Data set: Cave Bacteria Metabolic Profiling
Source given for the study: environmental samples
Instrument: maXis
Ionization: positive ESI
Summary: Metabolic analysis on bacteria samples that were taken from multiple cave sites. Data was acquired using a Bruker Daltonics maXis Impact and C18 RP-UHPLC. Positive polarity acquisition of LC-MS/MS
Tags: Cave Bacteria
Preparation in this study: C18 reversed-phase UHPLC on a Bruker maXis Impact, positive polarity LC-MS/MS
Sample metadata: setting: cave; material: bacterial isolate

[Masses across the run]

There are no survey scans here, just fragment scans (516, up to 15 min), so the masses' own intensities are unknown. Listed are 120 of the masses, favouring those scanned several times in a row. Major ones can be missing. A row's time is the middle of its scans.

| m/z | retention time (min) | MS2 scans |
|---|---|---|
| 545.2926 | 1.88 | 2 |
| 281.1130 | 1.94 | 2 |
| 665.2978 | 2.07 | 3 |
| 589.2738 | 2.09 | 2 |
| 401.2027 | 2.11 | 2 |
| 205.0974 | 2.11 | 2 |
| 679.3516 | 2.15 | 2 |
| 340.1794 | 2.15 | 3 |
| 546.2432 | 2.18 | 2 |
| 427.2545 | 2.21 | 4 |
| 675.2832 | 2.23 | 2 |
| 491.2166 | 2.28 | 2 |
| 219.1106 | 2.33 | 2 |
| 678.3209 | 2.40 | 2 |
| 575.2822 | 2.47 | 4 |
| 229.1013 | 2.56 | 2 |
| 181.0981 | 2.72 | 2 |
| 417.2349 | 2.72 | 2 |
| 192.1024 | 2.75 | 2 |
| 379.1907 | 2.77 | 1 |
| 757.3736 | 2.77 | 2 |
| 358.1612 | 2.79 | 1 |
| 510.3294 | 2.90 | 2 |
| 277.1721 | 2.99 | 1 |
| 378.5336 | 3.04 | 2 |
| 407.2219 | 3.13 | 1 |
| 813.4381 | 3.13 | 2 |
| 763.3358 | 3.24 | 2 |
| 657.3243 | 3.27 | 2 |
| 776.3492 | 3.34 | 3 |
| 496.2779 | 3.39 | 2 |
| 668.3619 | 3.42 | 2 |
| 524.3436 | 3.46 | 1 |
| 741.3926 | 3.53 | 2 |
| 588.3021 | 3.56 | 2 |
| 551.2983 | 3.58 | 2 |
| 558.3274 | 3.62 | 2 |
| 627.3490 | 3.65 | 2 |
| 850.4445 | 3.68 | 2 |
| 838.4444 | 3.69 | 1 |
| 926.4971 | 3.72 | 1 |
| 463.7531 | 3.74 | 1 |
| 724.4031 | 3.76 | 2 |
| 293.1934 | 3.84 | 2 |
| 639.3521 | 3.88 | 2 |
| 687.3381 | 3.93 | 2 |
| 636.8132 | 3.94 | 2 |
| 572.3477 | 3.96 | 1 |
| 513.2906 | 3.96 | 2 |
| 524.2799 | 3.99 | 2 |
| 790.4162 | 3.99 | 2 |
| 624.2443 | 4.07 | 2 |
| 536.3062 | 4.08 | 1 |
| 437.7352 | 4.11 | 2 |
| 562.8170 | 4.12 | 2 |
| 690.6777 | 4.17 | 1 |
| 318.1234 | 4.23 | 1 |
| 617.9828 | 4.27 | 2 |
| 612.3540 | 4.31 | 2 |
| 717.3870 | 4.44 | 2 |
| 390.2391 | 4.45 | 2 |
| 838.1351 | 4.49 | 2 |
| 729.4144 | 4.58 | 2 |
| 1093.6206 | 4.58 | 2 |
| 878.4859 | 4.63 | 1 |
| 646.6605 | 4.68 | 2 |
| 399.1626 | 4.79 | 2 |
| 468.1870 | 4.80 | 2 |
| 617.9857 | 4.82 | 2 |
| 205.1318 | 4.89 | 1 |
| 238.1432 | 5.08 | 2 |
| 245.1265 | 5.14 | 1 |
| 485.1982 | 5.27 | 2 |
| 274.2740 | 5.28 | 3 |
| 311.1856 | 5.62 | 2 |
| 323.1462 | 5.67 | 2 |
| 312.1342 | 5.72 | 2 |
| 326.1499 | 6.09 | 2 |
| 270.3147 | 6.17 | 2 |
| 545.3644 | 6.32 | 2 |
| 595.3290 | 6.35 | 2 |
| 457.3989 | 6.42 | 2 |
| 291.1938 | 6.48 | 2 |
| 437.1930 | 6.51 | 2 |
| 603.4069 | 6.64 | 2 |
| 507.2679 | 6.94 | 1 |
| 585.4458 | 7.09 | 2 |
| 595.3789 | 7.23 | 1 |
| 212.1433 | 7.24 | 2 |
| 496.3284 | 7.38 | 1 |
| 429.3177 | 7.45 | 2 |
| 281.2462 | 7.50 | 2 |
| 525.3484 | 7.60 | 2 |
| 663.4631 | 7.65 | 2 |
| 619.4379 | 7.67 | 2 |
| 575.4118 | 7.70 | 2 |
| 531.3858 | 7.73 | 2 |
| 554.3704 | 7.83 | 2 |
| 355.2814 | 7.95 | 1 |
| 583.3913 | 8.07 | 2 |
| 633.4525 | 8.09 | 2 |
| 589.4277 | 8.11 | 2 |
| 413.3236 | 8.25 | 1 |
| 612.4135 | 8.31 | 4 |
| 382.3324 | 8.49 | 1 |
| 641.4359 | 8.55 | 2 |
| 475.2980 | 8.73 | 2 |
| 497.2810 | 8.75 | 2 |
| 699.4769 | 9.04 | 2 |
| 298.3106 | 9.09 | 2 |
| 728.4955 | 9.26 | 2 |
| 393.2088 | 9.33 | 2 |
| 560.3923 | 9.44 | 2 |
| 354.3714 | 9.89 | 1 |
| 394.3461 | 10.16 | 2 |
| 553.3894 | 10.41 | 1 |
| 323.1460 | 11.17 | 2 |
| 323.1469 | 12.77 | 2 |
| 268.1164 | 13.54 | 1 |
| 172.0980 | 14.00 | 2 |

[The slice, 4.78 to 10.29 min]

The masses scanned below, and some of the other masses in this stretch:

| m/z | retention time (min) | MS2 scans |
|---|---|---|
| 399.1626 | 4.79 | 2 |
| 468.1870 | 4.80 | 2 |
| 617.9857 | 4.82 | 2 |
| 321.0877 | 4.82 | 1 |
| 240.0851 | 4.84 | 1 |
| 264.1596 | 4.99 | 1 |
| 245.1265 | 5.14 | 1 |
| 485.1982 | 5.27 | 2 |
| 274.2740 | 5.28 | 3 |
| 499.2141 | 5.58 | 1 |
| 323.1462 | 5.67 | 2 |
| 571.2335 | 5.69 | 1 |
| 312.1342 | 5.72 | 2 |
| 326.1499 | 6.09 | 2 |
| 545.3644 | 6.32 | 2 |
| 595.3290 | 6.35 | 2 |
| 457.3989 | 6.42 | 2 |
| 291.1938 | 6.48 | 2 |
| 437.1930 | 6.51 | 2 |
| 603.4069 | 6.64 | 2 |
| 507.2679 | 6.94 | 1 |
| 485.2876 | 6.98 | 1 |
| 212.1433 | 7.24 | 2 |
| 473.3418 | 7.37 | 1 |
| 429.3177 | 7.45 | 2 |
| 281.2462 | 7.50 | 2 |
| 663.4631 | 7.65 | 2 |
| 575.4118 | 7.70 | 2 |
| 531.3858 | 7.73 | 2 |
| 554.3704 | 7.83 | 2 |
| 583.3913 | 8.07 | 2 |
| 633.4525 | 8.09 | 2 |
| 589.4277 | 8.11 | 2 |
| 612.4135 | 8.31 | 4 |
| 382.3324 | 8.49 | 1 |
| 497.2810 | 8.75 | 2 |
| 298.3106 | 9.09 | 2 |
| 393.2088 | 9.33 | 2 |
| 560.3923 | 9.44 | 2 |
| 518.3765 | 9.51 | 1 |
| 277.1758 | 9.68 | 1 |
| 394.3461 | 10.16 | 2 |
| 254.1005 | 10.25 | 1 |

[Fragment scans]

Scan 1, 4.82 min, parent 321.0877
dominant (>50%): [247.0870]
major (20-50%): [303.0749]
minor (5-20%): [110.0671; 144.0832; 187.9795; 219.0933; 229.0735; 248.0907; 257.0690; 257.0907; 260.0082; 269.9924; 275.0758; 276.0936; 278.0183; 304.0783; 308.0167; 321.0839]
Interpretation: Ion formula C18H13N2O4+; adduct and structure open. A better scan would help confirm this. Confidence 0.95.
Peak assignments:
- 219.0933 C15H11N2+
- 247.0870 C16H11N2O+ loss of C2H2O3
- 303.0749 C18H11N2O3+ loss of H2O
- 321.0839 C18H13N2O4+ (precursor)

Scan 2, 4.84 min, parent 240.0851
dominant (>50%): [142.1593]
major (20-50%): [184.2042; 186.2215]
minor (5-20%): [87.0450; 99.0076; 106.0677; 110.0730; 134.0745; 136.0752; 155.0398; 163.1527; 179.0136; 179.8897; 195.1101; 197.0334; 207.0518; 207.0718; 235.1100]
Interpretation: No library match. Formula: undetermined. By mass alone: 87.0450 C4H7O2+.

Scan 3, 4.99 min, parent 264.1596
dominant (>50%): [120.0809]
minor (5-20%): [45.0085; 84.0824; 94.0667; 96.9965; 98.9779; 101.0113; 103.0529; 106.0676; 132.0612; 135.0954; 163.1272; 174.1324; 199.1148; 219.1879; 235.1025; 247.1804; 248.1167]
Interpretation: Likely formula C15H21NO3 ([M+H]+, ion C15H22NO3+). Confidence 0.82.
Peak assignments:
- 84.0824 C5H10N+
- 94.0667 C6H8N+
- 103.0529 C8H7+
- 120.0809 C8H10N+

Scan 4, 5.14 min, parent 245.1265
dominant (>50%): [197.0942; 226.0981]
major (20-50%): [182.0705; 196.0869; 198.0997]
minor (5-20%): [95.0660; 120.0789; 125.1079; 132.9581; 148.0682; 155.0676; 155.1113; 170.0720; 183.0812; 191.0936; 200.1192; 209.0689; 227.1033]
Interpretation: Tentative composition C12H18N2NaO2+. This ion alone may not settle the call.

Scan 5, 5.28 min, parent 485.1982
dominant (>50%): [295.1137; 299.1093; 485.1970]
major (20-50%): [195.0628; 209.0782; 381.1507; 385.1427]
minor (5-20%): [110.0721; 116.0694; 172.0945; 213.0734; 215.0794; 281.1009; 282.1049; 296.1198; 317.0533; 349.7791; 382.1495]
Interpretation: Likely formula C21H34O11 ([M+Na]+, ion C21H34NaO11+). Confidence 0.93. Class: Carboxylic acids and derivatives. A better scan would help confirm this.
Possible structures for C21H34O11 [M+Na]+ (probability):
- COC(=O)CC(C)OC(=O)CC(C)OC(=O)CC(C)OC(=O)CC(C)OC(=O)CC(C)O (in silico) (21%)
- other (79%)
Peak assignments:
- 195.0628 C8H12NaO4+
- 209.0782 C9H14NaO4+
- 295.1137 C13H20NaO6+
- 317.0533 C12H13O10+
- 385.1427 C16H26NaO9+
- 485.1970 C21H34NaO11+ (precursor)

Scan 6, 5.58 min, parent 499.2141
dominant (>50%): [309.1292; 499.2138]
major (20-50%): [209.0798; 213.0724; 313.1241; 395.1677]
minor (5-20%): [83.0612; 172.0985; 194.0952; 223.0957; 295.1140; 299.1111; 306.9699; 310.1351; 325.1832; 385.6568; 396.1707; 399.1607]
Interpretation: Likely formula C22H36O11 ([M+Na]+, ion C22H36NaO11+). A better scan would help confirm this. Confidence 0.90.
Peak assignments:
- 295.1140 C13H20NaO6+
- 309.1292 C14H22NaO6+
- 313.1241 C13H22NaO7+
- 499.2138 C22H36NaO11+ (precursor)

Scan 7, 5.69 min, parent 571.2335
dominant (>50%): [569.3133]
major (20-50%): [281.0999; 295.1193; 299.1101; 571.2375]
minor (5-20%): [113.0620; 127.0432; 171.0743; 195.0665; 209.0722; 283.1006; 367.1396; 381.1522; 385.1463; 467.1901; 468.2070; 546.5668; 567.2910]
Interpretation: Tentative composition C25H40NaO13+. A better scan would help confirm this.

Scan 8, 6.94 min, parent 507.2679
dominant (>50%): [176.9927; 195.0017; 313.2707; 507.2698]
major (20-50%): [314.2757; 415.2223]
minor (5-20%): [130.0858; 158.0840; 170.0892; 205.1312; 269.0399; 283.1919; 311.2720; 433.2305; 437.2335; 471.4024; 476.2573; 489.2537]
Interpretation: A weak lead: LPG 16:0, C22H45O9P, [M+Na]+. This ion alone may not settle the call. Confidence 0.64.
Peak assignments:
- 283.1919 C16H27O4+
- 313.2707 C19H37O3+
- 437.2335 C20H38O8P+
- 489.2537 C22H43NaO8P+ loss of H2O
- 507.2698 C22H45NaO9P+ (precursor)

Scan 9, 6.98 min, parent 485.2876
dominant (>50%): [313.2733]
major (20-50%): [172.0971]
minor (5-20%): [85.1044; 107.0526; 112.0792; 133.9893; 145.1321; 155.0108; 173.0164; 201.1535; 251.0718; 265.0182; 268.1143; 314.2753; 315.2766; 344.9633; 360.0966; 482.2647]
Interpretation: Comes out with scan 8, and together they fit one molecule, C22H45O9P, as [M+Na]+ there and [M+H]+ here. Likely the lipid LPG 16:0 (C22H45O9P, [M+H]+). Confidence 0.74.
Peak assignments:
- 155.0108 C3H8O5P+
- 313.2733 C19H37O3+

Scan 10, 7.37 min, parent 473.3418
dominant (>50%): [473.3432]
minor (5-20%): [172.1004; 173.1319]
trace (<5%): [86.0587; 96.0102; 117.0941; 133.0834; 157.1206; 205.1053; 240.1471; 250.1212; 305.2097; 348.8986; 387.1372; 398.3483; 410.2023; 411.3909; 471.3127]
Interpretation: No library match. Formula: undetermined. By mass alone: 86.0587 C4H8NO+.

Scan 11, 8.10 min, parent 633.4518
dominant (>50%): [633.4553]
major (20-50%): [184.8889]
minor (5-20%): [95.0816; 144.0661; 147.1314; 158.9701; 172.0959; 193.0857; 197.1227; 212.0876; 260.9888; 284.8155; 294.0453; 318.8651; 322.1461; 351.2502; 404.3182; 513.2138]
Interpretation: Tentative composition C34H66O8P+. This ion alone may not settle the call.

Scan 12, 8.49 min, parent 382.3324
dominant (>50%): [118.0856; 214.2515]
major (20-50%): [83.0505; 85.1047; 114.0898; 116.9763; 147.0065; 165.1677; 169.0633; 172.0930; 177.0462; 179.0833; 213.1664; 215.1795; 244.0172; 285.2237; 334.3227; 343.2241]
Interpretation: Tentative composition C23H44NO3+.

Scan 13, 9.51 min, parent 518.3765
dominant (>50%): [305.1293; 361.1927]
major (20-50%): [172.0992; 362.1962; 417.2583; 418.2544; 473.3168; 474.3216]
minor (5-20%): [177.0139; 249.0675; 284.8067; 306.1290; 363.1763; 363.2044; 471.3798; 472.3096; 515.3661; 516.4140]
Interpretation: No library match. Formula: undetermined. Mass differences fit C2H7N to 473.3168.

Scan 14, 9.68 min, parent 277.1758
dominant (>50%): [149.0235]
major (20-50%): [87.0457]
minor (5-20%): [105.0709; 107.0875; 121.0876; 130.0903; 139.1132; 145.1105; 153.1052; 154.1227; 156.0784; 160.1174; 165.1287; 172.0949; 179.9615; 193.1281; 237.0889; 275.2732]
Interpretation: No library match. Formula: undetermined. By mass alone: 107.0875 C8H11+, 87.0457 C4H7O2+.

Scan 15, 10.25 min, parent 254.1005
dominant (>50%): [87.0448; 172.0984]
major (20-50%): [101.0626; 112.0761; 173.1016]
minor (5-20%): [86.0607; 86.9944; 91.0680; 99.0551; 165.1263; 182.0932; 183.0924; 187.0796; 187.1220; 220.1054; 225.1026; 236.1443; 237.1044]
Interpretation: Likely formula C10H17NO5 ([M+Na]+, ion C10H17NNaO5+). Confidence 0.74. Class: Carboxylic acids and derivatives. A better scan would help confirm this.
Possible structures for C10H17NO5 [M+Na]+ (probability):
- 2-[acetyl(2-acetyloxyethyl)amino]ethyl acetate, CC(=O)OCCN(CCOC(C)=O)C(C)=O (37%)
- other (63%)
Peak assignments:
- 86.0607 C4H8NO+
- 87.0448 C4H7O2+
- 112.0761 C6H10NO+
- 172.0984 C8H14NO3+ loss of C2H3NaO2

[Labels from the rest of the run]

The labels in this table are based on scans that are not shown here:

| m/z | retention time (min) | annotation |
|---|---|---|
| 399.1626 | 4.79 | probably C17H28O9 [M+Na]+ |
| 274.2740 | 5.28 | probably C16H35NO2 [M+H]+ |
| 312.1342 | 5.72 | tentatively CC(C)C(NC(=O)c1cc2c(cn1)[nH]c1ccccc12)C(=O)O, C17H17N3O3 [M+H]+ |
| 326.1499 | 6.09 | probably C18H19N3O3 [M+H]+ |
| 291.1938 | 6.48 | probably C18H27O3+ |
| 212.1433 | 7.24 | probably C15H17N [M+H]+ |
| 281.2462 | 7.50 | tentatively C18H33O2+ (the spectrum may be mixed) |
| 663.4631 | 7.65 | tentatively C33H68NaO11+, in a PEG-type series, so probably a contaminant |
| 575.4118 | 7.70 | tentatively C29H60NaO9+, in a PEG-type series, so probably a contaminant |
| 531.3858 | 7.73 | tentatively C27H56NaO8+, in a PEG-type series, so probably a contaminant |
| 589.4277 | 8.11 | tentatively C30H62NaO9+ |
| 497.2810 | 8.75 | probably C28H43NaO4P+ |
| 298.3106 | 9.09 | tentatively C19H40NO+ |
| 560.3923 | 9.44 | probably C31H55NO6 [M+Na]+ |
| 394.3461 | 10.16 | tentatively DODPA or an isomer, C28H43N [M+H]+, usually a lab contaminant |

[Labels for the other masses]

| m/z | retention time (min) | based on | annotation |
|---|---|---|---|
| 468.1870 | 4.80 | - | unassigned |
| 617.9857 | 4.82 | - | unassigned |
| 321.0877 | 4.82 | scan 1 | probably C18H13N2O4+ |
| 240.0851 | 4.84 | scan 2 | unassigned |
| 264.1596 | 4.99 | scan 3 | probably C15H21NO3 [M+H]+ |
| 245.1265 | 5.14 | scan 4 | tentatively C12H18N2NaO2+ |
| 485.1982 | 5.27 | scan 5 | probably C21H34O11 [M+Na]+ |
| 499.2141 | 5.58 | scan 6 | probably C22H36O11 [M+Na]+ |
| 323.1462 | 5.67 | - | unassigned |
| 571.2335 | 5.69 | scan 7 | tentatively C25H40NaO13+ |
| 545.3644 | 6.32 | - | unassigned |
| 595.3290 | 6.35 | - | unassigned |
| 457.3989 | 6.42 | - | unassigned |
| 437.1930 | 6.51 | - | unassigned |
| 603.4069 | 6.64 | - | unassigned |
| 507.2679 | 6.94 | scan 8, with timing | probably [M+Na]+ of the molecule that gives 485.2876 (likely LPG 16:0) |
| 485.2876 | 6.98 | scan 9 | likely LPG 16:0, C22H45O9P [M+H]+ |
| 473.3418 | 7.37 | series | likely a PEG-type polymer or detergent, in a series with steps of C2H4O |
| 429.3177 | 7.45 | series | likely a PEG-type polymer or detergent, in a series with steps of C2H4O |
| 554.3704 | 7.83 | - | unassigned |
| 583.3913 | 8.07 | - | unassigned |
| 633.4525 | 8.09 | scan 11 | tentatively C34H66O8P+ |
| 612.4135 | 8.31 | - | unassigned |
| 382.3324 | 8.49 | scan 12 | tentatively C23H44NO3+ |
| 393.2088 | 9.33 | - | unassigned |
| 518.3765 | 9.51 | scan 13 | unassigned |
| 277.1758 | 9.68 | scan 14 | unassigned |
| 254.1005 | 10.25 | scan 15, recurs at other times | probably C10H17NO5 [M+Na]+ (perhaps background, or a peak's tail) |

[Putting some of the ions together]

- At 6.98 min, 2 masses probably come from one molecule, likely LPG 16:0 (C22H45O9P): 485.2876 [M+H]+ and 507.2679 [M+Na]+.